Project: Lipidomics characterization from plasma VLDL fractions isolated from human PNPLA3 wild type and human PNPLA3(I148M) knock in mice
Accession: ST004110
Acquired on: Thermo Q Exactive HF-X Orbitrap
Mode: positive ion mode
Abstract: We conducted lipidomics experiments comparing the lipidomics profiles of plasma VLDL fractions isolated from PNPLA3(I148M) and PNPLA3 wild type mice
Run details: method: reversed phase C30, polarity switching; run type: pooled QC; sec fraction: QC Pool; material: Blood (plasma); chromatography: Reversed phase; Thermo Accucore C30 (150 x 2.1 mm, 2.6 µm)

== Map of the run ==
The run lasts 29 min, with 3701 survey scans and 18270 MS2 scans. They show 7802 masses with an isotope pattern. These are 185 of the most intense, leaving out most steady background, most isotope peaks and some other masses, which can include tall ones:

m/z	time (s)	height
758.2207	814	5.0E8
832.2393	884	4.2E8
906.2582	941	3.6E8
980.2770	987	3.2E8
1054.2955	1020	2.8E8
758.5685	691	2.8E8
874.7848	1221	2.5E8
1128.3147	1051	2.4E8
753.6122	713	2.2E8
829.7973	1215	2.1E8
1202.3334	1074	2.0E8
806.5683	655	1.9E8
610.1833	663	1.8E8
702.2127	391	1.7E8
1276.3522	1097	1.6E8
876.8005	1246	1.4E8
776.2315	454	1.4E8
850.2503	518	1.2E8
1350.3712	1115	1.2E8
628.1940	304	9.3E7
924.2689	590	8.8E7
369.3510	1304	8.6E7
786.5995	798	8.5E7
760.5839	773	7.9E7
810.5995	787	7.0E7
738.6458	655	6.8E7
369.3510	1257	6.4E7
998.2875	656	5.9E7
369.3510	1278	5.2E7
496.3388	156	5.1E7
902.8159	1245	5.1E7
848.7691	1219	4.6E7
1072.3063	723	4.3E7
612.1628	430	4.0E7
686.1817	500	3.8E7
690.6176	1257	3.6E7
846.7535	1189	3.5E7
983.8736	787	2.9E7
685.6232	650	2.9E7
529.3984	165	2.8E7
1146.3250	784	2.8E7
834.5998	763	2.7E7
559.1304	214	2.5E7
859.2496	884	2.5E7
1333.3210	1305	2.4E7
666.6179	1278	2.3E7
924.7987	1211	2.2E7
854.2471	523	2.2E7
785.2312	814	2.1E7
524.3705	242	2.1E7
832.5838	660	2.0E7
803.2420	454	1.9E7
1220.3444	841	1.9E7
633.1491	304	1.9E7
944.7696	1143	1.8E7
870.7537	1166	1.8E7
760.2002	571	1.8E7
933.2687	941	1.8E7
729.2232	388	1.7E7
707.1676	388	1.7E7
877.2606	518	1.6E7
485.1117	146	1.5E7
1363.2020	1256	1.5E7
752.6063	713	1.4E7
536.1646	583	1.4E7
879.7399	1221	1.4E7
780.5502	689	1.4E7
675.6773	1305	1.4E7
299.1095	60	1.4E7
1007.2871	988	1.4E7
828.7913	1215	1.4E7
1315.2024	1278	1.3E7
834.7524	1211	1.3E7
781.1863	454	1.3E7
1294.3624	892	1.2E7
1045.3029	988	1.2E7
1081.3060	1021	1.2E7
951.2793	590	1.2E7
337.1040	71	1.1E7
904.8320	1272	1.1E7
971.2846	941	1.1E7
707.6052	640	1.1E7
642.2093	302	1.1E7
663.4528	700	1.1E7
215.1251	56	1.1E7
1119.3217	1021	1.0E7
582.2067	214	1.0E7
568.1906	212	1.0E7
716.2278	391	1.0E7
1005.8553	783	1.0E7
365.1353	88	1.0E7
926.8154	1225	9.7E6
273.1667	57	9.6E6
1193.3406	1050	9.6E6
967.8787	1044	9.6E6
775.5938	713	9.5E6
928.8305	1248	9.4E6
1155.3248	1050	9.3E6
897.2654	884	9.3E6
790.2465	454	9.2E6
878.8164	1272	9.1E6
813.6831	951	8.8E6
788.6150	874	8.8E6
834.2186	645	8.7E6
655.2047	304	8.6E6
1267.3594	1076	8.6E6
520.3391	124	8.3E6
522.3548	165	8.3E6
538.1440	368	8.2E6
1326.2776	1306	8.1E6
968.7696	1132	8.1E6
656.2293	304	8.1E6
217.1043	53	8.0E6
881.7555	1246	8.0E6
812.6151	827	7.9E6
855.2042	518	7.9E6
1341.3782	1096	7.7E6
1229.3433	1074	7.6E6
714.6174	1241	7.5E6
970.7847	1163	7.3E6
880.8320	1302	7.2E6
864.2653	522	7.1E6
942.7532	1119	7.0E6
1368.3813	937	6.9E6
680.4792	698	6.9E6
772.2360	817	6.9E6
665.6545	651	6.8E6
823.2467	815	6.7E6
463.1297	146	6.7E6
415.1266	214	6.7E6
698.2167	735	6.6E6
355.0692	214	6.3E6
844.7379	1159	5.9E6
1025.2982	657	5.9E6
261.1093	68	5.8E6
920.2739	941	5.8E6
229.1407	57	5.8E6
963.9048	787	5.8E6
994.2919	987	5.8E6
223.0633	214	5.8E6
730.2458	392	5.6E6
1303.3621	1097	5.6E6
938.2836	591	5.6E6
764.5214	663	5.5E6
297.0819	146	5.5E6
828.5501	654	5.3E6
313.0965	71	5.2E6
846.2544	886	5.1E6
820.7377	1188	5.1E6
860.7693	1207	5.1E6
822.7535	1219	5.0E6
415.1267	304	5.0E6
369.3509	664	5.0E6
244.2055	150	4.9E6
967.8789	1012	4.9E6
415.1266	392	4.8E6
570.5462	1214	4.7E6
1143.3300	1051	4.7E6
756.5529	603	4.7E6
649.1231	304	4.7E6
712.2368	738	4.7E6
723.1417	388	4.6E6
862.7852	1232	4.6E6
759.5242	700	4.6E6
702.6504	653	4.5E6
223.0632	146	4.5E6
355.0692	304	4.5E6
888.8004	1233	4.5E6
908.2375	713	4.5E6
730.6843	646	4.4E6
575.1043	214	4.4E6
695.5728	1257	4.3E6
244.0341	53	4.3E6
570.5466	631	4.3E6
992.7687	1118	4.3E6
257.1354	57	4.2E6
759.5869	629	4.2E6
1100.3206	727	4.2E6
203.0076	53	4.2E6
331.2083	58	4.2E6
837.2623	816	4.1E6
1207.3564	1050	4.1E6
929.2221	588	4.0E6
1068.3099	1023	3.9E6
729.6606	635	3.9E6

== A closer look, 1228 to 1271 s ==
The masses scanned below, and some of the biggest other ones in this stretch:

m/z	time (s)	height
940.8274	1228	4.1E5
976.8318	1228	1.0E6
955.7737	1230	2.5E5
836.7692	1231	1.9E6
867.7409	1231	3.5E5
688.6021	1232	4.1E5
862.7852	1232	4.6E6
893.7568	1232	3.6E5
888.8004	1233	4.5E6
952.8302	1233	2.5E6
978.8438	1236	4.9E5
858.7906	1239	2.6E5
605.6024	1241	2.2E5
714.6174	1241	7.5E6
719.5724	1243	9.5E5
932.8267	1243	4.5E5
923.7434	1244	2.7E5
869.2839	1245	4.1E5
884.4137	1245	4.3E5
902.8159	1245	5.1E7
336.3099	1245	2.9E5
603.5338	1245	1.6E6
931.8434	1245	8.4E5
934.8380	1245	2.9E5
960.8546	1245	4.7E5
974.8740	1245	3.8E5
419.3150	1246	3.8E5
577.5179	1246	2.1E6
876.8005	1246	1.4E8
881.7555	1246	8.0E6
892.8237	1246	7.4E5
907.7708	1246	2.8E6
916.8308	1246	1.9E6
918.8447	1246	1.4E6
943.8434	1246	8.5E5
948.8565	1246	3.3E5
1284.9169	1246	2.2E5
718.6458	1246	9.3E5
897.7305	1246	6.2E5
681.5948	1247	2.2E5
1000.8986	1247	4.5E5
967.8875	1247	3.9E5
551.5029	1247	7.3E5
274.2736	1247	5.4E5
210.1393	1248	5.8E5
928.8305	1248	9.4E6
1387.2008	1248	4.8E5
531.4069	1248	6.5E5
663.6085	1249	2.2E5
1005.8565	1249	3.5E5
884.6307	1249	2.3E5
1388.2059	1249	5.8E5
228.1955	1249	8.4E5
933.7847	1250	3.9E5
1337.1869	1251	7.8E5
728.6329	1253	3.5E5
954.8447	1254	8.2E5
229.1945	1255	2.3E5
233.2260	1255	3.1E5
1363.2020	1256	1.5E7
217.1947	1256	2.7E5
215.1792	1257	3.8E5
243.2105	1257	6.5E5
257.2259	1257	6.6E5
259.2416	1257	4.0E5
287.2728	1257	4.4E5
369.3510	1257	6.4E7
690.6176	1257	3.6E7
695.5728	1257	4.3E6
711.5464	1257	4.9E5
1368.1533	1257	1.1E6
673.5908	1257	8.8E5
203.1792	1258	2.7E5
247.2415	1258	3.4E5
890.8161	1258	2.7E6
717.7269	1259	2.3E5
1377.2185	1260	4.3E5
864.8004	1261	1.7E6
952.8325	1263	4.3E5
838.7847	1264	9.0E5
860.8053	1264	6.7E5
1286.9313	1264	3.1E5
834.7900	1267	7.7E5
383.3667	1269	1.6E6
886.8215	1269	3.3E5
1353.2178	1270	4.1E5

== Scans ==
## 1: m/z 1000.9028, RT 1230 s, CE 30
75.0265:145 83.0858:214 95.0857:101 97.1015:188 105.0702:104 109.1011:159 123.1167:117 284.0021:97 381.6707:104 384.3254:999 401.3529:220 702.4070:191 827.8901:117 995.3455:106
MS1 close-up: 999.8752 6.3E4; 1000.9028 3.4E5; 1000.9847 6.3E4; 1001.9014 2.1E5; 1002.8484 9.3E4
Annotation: Low-mass fragments fit 123.1167 C9H15+, 109.1011 C8H13+, 105.0702 C8H9+, 97.1015 C7H13+, 95.0857 C7H11+, 83.0858 C6H11+.

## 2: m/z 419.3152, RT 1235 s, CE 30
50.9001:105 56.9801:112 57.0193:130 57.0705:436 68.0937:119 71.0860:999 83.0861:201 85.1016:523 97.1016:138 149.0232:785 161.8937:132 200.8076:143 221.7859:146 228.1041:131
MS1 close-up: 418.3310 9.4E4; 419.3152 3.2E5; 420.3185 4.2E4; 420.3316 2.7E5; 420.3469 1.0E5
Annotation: Likely formula C26H42O4 ([M+H]+, ion C26H43O4+). Estimated probability 0.93. Class: Benzene and substituted derivatives.
Fragment ions: 57.0705 = C4H9+; 71.0860 = C5H11+; 83.0861 = C6H11+; 85.1016 = C6H13+; 97.1016 = C7H13+; 149.0232 = C8H5O3+

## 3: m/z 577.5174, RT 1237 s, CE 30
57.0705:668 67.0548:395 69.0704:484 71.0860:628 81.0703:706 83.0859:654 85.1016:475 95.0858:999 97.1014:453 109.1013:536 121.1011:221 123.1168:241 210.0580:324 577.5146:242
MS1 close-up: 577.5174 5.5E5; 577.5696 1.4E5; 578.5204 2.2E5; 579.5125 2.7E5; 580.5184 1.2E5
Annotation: The ion is C37H69O4+. Estimated probability 1.00. Class: Glycerolipids.
Fragment ions: 57.0705 = C4H9+; 67.0548 = C5H7+; 69.0704 = C5H9+; 71.0860 = C5H11+; 81.0703 = C6H9+; 83.0859 = C6H11+; 85.1016 = C6H13+; 95.0858 = C7H11+; 97.1014 = C7H13+; 109.1013 = C8H13+; 121.1011 = C9H13+; 123.1168 = C9H15+; 577.5146 = C37H69O4+ precursor

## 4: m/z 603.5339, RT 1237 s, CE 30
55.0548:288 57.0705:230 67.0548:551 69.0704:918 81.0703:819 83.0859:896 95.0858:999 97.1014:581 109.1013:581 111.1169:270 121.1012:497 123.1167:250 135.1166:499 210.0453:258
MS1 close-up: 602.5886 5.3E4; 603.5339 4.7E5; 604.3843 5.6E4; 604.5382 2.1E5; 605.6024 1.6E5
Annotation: The ion is C39H71O4+. Estimated probability 1.00. Class: Glycerolipids.
Fragment ions: 55.0548 = C4H7+; 57.0705 = C4H9+; 67.0548 = C5H7+; 69.0704 = C5H9+; 81.0703 = C6H9+; 83.0859 = C6H11+; 95.0858 = C7H11+; 97.1014 = C7H13+; 109.1013 = C8H13+; 111.1169 = C8H15+; 121.1012 = C9H13+; 123.1167 = C9H15+; 135.1166 = C10H15+

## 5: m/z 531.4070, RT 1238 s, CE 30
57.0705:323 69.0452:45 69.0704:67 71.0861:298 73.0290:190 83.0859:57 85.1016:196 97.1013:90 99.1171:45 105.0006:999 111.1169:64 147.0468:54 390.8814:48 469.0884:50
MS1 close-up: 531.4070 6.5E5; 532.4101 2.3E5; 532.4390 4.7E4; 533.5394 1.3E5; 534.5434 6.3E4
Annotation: Likely CCCCCCCCCCCCOC(=O)CCSCCC(=O)OCCCCCCC(O)CCCCC or a close isomer (C30H58O5S, [M+H]+). Estimated probability 0.83. Class: Carboxylic acids and derivatives.
Fragment ions: 57.0705 = C4H9+; 69.0704 = C5H9+; 71.0861 = C5H11+; 73.0290 = C3H5O2+; 83.0859 = C6H11+; 85.1016 = C6H13+; 97.1013 = C7H13+; 99.1171 = C7H15+; 105.0006 = C3H5O2S+; 111.1169 = C8H15+; 147.0468 = C6H11O2S+

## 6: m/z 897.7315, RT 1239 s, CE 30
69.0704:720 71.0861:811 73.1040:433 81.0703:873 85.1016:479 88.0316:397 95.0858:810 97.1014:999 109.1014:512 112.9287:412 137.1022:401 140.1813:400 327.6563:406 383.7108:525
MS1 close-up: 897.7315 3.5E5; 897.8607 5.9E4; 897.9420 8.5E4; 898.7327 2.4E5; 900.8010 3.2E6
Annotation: Ion formula probably C55H102KO6+.
Fragment ions: 69.0704 = C5H9+; 71.0861 = C5H11+; 81.0703 = C6H9+; 85.1016 = C6H13+; 88.0316 = C7H4+•; 95.0858 = C7H11+; 97.1014 = C7H13+; 109.1014 = C8H13+

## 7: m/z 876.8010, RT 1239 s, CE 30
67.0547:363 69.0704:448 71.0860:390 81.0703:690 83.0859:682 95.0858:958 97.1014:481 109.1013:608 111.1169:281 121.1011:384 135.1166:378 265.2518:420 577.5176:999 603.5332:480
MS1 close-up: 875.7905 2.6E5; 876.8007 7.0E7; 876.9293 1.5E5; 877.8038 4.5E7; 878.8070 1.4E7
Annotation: Elutes with scan 6, and together they fit one molecule, C55H102O6, as [M+K]+ there and [M+NH4]+ here. triacylglycerol; TG 52:2; C55H102O6; [M+NH4]+.
Fragment ions: 67.0547 = C5H7+; 69.0704 = C5H9+; 71.0860 = C5H11+; 81.0703 = C6H9+; 83.0859 = C6H11+; 95.0858 = C7H11+; 97.1014 = C7H13+; 109.1013 = C8H13+; 111.1169 = C8H15+; 121.1011 = C9H13+; 135.1166 = C10H15+

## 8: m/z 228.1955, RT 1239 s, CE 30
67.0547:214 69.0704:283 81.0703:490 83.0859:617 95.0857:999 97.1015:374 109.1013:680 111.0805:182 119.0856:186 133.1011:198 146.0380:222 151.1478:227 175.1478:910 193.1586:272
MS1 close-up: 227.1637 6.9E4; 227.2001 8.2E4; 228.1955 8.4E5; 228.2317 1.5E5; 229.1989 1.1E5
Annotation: The ion is C13H26NO2+. Estimated probability 1.00. Class: Fatty Acyls.
Fragment ions: 67.0547 = C5H7+; 69.0704 = C5H9+; 81.0703 = C6H9+; 83.0859 = C6H11+; 95.0857 = C7H11+; 97.1015 = C7H13+; 109.1013 = C8H13+; 111.0805 = C7H11O+; 119.0856 = C9H11+; 133.1011 = C10H13+; 151.1478 = C11H19+; 175.1478 = C13H19+; 193.1586 = C13H21O+

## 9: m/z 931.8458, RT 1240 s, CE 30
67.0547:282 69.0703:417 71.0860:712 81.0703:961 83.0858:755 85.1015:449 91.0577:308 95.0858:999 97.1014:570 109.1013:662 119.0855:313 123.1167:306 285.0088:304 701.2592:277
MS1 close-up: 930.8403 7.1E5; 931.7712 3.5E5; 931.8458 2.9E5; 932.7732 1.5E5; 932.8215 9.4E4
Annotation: Ion formula probably C58H111N2O6+. Another ion of the same compound would help confirm this. Estimated probability 0.69. The spectrum may be mixed.
Fragment ions: 67.0547 = C5H7+; 69.0703 = C5H9+; 71.0860 = C5H11+; 81.0703 = C6H9+; 83.0858 = C6H11+; 85.1015 = C6H13+; 95.0858 = C7H11+; 97.1014 = C7H13+; 109.1013 = C8H13+; 119.0855 = C9H11+; 123.1167 = C9H15+

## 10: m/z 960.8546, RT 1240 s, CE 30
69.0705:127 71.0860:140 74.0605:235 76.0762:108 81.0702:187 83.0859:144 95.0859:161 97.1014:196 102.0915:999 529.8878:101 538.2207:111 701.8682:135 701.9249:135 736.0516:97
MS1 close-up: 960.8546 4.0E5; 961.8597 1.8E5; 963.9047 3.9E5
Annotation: Low-mass fragments fit 102.0915 C5H12NO+, 97.1014 C7H13+, 95.0859 C7H11+, 83.0859 C6H11+, 81.0702 C6H9+, 76.0762 C3H10NO+, 74.0605 C3H8NO+, 71.0860 C5H11+.

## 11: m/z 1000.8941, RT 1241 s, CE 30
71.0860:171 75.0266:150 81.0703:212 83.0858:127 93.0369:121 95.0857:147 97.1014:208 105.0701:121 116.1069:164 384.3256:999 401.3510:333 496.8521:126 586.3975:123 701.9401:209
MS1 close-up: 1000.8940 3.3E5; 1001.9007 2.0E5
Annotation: Low-mass fragments fit 116.1069 C6H14NO+, 105.0701 C8H9+, 97.1014 C7H13+, 95.0857 C7H11+, 83.0858 C6H11+, 81.0703 C6H9+, 71.0860 C5H11+.

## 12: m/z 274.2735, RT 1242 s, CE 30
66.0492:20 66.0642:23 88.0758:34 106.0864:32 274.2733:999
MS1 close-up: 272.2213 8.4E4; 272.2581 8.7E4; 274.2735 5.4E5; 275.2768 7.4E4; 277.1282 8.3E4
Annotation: The ion is C16H36NO2+. Estimated probability 0.98.
Fragment ions: 88.0758 = C4H10NO+; 106.0864 = C4H12NO2+; 274.2733 = C16H36NO2+ precursor

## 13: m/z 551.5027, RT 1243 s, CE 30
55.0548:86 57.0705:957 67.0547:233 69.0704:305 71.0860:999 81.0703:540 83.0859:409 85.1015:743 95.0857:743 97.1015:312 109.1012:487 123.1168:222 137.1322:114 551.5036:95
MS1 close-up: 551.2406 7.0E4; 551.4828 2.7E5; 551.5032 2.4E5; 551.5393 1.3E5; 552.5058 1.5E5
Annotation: Ion formula probably C35H67O4+. The spectrum may be mixed.
Fragment ions: 55.0548 = C4H7+; 57.0705 = C4H9+; 67.0547 = C5H7+; 69.0704 = C5H9+; 71.0860 = C5H11+; 81.0703 = C6H9+; 83.0859 = C6H11+; 85.1015 = C6H13+; 95.0857 = C7H11+; 97.1015 = C7H13+; 109.1012 = C8H13+; 123.1168 = C9H15+; 137.1322 = C10H17+; 551.5036 = C35H67O4+ precursor

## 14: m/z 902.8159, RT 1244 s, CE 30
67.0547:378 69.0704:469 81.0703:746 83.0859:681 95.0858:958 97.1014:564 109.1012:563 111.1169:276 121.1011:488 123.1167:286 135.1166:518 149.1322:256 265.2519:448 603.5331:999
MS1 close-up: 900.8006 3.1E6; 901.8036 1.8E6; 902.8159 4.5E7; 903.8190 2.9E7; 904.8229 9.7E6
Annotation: Level 3: TG 54:3 | C57H104O6 | [M+NH4]+.
Fragment ions: 67.0547 = C5H7+; 69.0704 = C5H9+; 81.0703 = C6H9+; 83.0859 = C6H11+; 95.0858 = C7H11+; 97.1014 = C7H13+; 109.1012 = C8H13+; 111.1169 = C8H15+; 121.1011 = C9H13+; 123.1167 = C9H15+; 135.1166 = C10H15+; 149.1322 = C11H17+

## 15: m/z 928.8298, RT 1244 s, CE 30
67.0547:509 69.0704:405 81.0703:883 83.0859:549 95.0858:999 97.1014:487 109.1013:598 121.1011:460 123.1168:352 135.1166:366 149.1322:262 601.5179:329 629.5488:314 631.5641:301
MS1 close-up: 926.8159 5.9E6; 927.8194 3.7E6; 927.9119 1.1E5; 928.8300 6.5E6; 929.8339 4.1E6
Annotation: triacylglycerol; TG 56:4; C59H106O6; [M+NH4]+. Sum composition; the individual chains are not resolved.
Fragment ions: 67.0547 = C5H7+; 69.0704 = C5H9+; 81.0703 = C6H9+; 83.0859 = C6H11+; 95.0858 = C7H11+; 97.1014 = C7H13+; 109.1013 = C8H13+; 121.1011 = C9H13+; 123.1168 = C9H15+; 135.1166 = C10H15+; 149.1322 = C11H17+; 601.5179 = C39H69O4+

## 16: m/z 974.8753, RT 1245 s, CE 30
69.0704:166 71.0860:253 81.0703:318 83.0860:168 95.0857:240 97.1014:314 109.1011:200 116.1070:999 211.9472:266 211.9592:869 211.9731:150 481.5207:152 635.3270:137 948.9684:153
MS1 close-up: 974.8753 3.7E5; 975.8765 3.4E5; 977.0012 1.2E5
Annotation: Low-mass fragments fit 116.1070 C6H14NO+, 109.1011 C8H13+, 97.1014 C7H13+, 95.0857 C7H11+, 83.0860 C6H11+, 81.0703 C6H9+, 71.0860 C5H11+, 69.0704 C5H9+.

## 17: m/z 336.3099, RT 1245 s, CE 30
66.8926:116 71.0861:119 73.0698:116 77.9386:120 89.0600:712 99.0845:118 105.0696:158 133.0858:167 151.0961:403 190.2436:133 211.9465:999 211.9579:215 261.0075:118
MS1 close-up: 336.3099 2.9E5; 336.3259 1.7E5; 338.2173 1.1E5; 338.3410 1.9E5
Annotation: Ion formula probably C18H42NO4+. Much of the strong signal is not assigned to this ion.

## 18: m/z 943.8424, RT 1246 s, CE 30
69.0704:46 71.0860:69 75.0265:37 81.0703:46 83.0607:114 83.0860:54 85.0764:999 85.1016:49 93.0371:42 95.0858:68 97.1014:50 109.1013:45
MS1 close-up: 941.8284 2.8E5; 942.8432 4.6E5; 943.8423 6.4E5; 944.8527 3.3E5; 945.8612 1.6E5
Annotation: The ion is C59H111N2O6+. Another ion of the same compound would help confirm this. Estimated probability 0.97.
Fragment ions: 69.0704 = C5H9+; 71.0860 = C5H11+; 81.0703 = C6H9+; 83.0607 = C4H7N2+; 83.0860 = C6H11+; 85.0764 = C4H9N2+; 85.1016 = C6H13+; 95.0858 = C7H11+; 97.1014 = C7H13+; 109.1013 = C8H13+

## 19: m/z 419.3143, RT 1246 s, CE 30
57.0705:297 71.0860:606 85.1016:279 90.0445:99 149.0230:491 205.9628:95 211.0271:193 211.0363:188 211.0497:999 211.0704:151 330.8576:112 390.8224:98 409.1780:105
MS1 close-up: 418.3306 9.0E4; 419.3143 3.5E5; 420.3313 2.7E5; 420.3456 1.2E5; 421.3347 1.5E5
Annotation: Ion formula probably C26H43O4+. This scan alone may not settle the call. Much of the strong signal is not assigned to this ion.

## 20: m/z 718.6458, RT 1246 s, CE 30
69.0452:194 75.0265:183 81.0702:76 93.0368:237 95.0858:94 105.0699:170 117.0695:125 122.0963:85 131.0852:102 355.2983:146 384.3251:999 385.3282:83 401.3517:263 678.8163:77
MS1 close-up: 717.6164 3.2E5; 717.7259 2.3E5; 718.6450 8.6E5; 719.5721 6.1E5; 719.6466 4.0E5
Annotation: Low-mass fragments fit 131.0852 C10H11+, 122.0963 C8H12N+, 117.0695 C9H9+, 105.0699 C8H9+, 95.0858 C7H11+, 81.0702 C6H9+, 69.0452 C3H5N2+.

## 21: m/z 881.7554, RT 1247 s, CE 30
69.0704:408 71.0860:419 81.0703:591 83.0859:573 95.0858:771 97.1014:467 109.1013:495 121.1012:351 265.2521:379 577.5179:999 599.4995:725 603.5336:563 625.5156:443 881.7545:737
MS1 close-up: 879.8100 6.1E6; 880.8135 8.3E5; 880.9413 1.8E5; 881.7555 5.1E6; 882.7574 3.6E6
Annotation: Elutes with scan 7, and together they fit one molecule, C55H102O6, as [M+NH4]+ there and [M+Na]+ here. So this ion is probably C55H102NaO6+.
Fragment ions: 69.0704 = C5H9+; 71.0860 = C5H11+; 81.0703 = C6H9+; 83.0859 = C6H11+; 95.0858 = C7H11+; 97.1014 = C7H13+; 109.1013 = C8H13+; 121.1012 = C9H13+; 265.2521 = C18H33O+; 625.5156 = C39H70NaO4+; 881.7545 = C55H102NaO6+ precursor

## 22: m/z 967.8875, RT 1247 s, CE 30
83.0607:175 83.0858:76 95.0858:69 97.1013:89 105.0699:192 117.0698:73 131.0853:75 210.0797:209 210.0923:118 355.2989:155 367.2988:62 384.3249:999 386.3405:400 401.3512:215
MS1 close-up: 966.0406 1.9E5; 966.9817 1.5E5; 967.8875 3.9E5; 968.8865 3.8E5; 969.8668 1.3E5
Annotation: Low-mass fragments fit 131.0853 C10H11+, 117.0698 C9H9+, 105.0699 C8H9+, 97.1013 C7H13+, 95.0858 C7H11+, 83.0858 C6H11+, 83.0607 C4H7N2+.

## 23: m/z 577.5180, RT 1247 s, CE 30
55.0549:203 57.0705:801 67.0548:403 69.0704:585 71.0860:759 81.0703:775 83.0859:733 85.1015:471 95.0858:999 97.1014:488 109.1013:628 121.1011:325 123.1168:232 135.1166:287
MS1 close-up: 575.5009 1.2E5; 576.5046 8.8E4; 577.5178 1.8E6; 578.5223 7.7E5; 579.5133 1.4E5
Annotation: The ion is C37H69O4+. Estimated probability 1.00. Class: Glycerolipids.
Fragment ions: 55.0549 = C4H7+; 57.0705 = C4H9+; 67.0548 = C5H7+; 69.0704 = C5H9+; 71.0860 = C5H11+; 81.0703 = C6H9+; 83.0859 = C6H11+; 85.1015 = C6H13+; 95.0858 = C7H11+; 97.1014 = C7H13+; 109.1013 = C8H13+; 121.1011 = C9H13+; 123.1168 = C9H15+; 135.1166 = C10H15+

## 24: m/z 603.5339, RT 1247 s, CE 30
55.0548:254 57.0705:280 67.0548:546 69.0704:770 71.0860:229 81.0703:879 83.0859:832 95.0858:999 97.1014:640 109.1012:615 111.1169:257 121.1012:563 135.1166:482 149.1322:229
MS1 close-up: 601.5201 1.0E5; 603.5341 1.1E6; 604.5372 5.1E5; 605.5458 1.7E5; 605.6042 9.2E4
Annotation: The ion is C39H71O4+. Estimated probability 1.00. Class: Glycerolipids.
Fragment ions: 55.0548 = C4H7+; 57.0705 = C4H9+; 67.0548 = C5H7+; 69.0704 = C5H9+; 71.0860 = C5H11+; 81.0703 = C6H9+; 83.0859 = C6H11+; 95.0858 = C7H11+; 97.1014 = C7H13+; 109.1012 = C8H13+; 111.1169 = C8H15+; 121.1012 = C9H13+; 135.1166 = C10H15+; 149.1322 = C11H17+

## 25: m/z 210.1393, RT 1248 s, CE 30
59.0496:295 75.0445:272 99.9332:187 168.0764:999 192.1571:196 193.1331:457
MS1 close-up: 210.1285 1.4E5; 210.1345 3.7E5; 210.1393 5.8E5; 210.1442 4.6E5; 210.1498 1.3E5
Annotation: No confident match or formula. The spectrum may be mixed.

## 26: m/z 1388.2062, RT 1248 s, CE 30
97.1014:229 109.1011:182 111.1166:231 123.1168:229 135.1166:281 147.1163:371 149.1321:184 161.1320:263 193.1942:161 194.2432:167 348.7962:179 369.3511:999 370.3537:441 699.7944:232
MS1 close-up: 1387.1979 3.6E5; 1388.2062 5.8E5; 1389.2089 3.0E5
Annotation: Low-mass fragments fit 135.1166 C10H15+, 123.1168 C9H15+, 111.1166 C8H15+, 109.1011 C8H13+, 97.1014 C7H13+.

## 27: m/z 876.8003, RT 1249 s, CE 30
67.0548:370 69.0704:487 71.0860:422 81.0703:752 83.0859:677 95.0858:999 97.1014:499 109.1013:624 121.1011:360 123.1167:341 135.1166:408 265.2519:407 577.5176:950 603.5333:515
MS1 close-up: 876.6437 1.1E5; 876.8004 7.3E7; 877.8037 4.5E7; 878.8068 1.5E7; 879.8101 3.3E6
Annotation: Appears at about the same time as scan 6, and together they fit one molecule, C55H102O6, as [M+K]+ there and [M+NH4]+ here. [M+NH4]+ of TG 52:2, C55H102O6 (rule-based lipid annotation). Sum composition; the individual chains are not resolved.
Fragment ions: 67.0548 = C5H7+; 69.0704 = C5H9+; 71.0860 = C5H11+; 81.0703 = C6H9+; 83.0859 = C6H11+; 95.0858 = C7H11+; 97.1014 = C7H13+; 109.1013 = C8H13+; 121.1011 = C9H13+; 123.1167 = C9H15+; 135.1166 = C10H15+; 265.2519 = C18H33O+

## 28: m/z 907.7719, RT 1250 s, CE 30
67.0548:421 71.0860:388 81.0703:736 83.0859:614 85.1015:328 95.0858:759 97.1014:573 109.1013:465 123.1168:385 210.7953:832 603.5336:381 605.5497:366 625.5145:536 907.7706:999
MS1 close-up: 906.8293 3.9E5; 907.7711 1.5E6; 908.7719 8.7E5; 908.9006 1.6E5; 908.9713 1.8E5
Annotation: Comes out with scan 14, and together they fit one molecule, C57H104O6, as [M+NH4]+ there and [M+Na]+ here. The ion is then C57H104NaO6+.
Fragment ions: 67.0548 = C5H7+; 71.0860 = C5H11+; 81.0703 = C6H9+; 83.0859 = C6H11+; 85.1015 = C6H13+; 95.0858 = C7H11+; 97.1014 = C7H13+; 109.1013 = C8H13+; 123.1168 = C9H15+; 907.7706 = C57H104NaO6+ precursor

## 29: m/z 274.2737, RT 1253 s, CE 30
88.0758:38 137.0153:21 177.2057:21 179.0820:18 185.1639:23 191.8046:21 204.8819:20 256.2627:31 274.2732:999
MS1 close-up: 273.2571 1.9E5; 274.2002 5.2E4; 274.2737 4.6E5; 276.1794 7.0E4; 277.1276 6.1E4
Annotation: The ion is C16H36NO2+.

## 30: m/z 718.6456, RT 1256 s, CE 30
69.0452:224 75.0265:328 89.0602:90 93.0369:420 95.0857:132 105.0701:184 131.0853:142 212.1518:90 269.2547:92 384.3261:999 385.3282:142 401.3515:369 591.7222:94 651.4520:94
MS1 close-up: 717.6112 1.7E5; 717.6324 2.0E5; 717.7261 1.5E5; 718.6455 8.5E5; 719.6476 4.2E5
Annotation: Low-mass fragments fit 131.0853 C10H11+, 105.0701 C8H9+, 95.0857 C7H11+, 89.0602 C4H9O2+, 69.0452 C3H5N2+.

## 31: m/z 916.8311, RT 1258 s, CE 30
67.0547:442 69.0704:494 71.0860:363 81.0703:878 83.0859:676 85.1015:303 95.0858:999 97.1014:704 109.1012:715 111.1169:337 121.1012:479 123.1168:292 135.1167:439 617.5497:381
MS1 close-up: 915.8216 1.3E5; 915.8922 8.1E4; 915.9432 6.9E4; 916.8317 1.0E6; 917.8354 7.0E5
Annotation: [M+NH4]+ of TG 55:3, C58H106O6 (rule-based lipid annotation). Sum composition; the individual chains are not resolved.
Fragment ions: 67.0547 = C5H7+; 69.0704 = C5H9+; 71.0860 = C5H11+; 81.0703 = C6H9+; 83.0859 = C6H11+; 85.1015 = C6H13+; 95.0858 = C7H11+; 97.1014 = C7H13+; 109.1012 = C8H13+; 111.1169 = C8H15+; 121.1012 = C9H13+; 123.1168 = C9H15+; 135.1167 = C10H15+; 617.5497 = C40H73O4+

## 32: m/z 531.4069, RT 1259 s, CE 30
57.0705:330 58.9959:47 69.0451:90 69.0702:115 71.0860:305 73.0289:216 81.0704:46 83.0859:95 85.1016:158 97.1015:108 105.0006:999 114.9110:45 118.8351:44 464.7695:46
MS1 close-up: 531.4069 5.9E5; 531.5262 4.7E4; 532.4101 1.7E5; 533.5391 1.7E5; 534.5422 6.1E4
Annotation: Likely CCCCCCCCCCCCOC(=O)CCSCCC(=O)OCCCCCCC(O)CCCCC or a close isomer (C30H58O5S, [M+H]+). Estimated probability 0.84. Class: Carboxylic acids and derivatives.
Fragment ions: 57.0705 = C4H9+; 58.9959 = C2H3S+; 69.0702 = C5H9+; 71.0860 = C5H11+; 73.0289 = C3H5O2+; 81.0704 = C6H9+; 83.0859 = C6H11+; 85.1016 = C6H13+; 97.1015 = C7H13+; 105.0006 = C3H5O2S+

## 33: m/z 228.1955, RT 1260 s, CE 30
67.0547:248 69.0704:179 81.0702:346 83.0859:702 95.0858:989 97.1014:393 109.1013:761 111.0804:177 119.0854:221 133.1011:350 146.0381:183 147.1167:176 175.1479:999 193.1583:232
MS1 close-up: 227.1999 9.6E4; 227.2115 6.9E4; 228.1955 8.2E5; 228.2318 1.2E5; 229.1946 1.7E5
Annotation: The ion is C13H26NO2+. Estimated probability 1.00.
Fragment ions: 67.0547 = C5H7+; 69.0704 = C5H9+; 81.0702 = C6H9+; 83.0859 = C6H11+; 95.0858 = C7H11+; 97.1014 = C7H13+; 109.1013 = C8H13+; 111.0804 = C7H11O+; 119.0854 = C9H11+; 133.1011 = C10H13+; 147.1167 = C11H15+; 175.1479 = C13H19+; 193.1583 = C13H21O+

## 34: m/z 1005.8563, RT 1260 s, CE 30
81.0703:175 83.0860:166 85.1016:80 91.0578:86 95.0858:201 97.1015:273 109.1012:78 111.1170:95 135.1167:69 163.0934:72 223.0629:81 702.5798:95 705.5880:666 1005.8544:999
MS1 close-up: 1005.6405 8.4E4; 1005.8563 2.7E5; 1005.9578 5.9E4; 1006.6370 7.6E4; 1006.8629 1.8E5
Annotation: Low-mass fragments fit 135.1167 C10H15+, 111.1170 C8H15+, 109.1012 C8H13+, 97.1015 C7H13+, 95.0858 C7H11+, 85.1016 C6H13+, 83.0860 C6H11+, 81.0703 C6H9+.

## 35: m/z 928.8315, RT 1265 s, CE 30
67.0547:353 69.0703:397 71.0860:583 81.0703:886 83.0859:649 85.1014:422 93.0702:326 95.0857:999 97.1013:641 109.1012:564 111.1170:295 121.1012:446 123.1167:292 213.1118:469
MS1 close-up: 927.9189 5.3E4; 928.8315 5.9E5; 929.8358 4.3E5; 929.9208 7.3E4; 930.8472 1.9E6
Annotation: Likely formula C59H106O6 ([M+NH4]+, ion C59H110NO6+). Estimated probability 0.99. Class: Glycerolipids.
Fragment ions: 67.0547 = C5H7+; 69.0703 = C5H9+; 71.0860 = C5H11+; 81.0703 = C6H9+; 83.0859 = C6H11+; 85.1014 = C6H13+; 93.0702 = C7H9+; 95.0857 = C7H11+; 97.1013 = C7H13+; 109.1012 = C8H13+; 111.1170 = C8H15+; 121.1012 = C9H13+; 123.1167 = C9H15+; 213.1118 = C11H17O4+

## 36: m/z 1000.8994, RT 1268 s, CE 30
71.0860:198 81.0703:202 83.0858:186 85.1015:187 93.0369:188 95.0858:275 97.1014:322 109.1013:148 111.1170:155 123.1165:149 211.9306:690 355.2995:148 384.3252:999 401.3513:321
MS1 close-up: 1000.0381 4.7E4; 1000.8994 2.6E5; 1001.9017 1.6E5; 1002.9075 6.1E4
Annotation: Low-mass fragments fit 123.1165 C9H15+, 111.1170 C8H15+, 109.1013 C8H13+, 97.1014 C7H13+, 95.0858 C7H11+, 85.1015 C6H13+, 83.0858 C6H11+, 81.0703 C6H9+, 71.0860 C5H11+.

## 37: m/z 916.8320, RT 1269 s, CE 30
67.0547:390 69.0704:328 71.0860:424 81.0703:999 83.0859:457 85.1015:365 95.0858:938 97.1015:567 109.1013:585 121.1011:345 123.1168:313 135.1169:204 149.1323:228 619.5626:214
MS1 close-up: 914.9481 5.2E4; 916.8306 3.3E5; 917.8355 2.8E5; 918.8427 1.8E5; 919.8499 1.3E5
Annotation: Low-mass fragments fit 149.1323 C11H17+, 135.1169 C10H15+, 123.1168 C9H15+, 121.1011 C9H13+, 109.1013 C8H13+, 97.1015 C7H13+, 95.0858 C7H11+, 85.1015 C6H13+, 83.0859 C6H11+, 81.0703 C6H9+, 71.0860 C5H11+, 69.0704 C5H9+, 67.0547 C5H7+.

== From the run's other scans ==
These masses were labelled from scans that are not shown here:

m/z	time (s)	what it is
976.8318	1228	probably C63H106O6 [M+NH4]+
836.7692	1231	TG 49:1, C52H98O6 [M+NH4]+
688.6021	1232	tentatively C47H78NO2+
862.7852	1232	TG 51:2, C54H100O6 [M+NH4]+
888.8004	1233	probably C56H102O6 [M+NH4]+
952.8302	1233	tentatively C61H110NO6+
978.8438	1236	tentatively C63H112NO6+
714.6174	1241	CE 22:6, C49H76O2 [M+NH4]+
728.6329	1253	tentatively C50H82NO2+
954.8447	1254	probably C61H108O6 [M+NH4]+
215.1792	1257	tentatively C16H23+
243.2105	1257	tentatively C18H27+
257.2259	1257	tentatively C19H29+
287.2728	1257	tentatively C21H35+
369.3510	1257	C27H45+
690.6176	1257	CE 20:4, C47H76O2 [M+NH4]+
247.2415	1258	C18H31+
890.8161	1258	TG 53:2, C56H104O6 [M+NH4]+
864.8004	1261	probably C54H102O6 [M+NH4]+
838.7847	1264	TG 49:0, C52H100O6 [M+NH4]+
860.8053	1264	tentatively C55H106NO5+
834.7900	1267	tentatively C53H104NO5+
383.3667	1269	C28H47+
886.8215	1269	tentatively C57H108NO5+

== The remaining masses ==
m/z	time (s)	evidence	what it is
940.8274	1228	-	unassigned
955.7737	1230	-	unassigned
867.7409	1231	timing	probably [M+Na]+ of the molecule that gives 862.7852 (TG 51:2)
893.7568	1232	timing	probably [M+Na]+ of the molecule that gives 888.8004 (C56H102O6)
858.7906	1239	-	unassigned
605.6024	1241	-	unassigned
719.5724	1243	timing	probably [M+Na]+ of the molecule that gives 714.6174 (CE 22:6)
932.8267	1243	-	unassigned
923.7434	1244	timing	probably [M+K]+ of the molecule that gives 902.8159 (TG 54:3)
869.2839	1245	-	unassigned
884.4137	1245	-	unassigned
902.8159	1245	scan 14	TG 54:3, C57H104O6 [M+NH4]+
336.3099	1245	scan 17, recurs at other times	tentatively C18H42NO4+ (the spectrum may be mixed) (perhaps background, or a peak's tail)
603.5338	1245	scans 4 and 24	C39H71O4+
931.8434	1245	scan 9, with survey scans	probably an isotope peak of 928.8305, and not the ion that its scan alone suggests
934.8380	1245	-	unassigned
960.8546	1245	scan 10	unassigned
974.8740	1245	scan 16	unassigned
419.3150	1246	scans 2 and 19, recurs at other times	probably C26H42O4 [M+H]+ (perhaps background, or a peak's tail)
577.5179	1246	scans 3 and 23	C37H69O4+
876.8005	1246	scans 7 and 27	TG 52:2, C55H102O6 [M+NH4]+
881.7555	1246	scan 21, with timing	probably [M+Na]+ of the molecule that gives 876.8005 (TG 52:2)
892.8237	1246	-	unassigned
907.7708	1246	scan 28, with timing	probably [M+Na]+ of the molecule that gives 902.8159 (TG 54:3)
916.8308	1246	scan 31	TG 55:3, C58H106O6 [M+NH4]+
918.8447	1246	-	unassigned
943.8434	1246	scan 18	probably C59H111N2O6+
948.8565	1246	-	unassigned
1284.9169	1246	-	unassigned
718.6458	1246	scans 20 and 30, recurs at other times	unassigned (perhaps background, or a peak's tail)
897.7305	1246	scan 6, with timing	probably [M+K]+ of the molecule that gives 876.8005 (TG 52:2)
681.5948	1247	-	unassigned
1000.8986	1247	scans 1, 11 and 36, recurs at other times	unassigned (perhaps background, or a peak's tail)
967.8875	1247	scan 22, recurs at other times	unassigned (perhaps background, or a peak's tail)
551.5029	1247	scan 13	tentatively C35H67O4+ (the spectrum may be mixed)
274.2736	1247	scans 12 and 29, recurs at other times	C16H36NO2+ (perhaps background, or a peak's tail)
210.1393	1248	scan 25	unassigned
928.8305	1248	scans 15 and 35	TG 56:4, C59H106O6 [M+NH4]+
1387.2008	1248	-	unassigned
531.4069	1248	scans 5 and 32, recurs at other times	likely CCCCCCCCCCCCOC(=O)CCSCCC(=O)OCCCCCCC(O)CCCCC or an isomer, C30H58O5S [M+H]+, usually a lab contaminant (perhaps background, or a peak's tail)
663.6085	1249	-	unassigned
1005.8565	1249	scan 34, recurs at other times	unassigned (perhaps background, or a peak's tail)
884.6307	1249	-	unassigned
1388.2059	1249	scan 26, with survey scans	probably an isotope peak of 1387.2008
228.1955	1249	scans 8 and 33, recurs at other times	C13H26NO2+ (perhaps background, or a peak's tail)
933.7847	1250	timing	probably [M+Na]+ of the molecule that gives 928.8305 (TG 56:4)
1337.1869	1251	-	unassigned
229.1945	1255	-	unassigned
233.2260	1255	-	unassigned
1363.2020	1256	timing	probably [2M+NH4]+ of the molecule that gives 690.6176 (CE 20:4)
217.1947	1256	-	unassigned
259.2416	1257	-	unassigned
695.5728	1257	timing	probably [M+Na]+ of the molecule that gives 690.6176 (CE 20:4)
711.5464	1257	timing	probably [M+K]+ of the molecule that gives 690.6176 (CE 20:4)
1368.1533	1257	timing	probably [2M+Na]+ of the molecule that gives 690.6176 (CE 20:4)
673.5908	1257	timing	probably [M+H]+ of the molecule that gives 690.6176 (CE 20:4)
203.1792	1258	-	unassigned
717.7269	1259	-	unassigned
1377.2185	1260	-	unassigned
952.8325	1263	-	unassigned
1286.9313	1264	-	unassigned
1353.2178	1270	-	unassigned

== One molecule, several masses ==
- At 1232 s, 2 masses probably come from one molecule, TG 51:2 (C54H100O6): 862.7852 [M+NH4]+ and 867.7409 [M+Na]+.
- At 1233 s, 2 masses probably come from one molecule, C56H102O6: 888.8004 [M+NH4]+ and 893.7568 [M+Na]+.
- At 1241 s, 2 masses probably come from one molecule, CE 22:6 (C49H76O2): 714.6174 [M+NH4]+ and 719.5724 [M+Na]+.
- At 1245 s, 3 masses probably come from one molecule, TG 54:3 (C57H104O6): 902.8159 [M+NH4]+, 907.7708 [M+Na]+ and 923.7434 [M+K]+.
- At 1246 s, 3 masses probably come from one molecule, TG 52:2 (C55H102O6): 876.8005 [M+NH4]+, 881.7555 [M+Na]+ and 897.7305 [M+K]+.
- At 1248 s, 2 masses probably come from one molecule, TG 56:4 (C59H106O6): 928.8305 [M+NH4]+ and 933.7847 [M+Na]+.
- At 1257 s, 6 masses probably come from one molecule, CE 20:4 (C47H76O2): 690.6176 [M+NH4]+, 673.5908 [M+H]+, 695.5728 [M+Na]+, 711.5464 [M+K]+, 1368.1533 [2M+Na]+ and 1363.2020 [2M+NH4]+.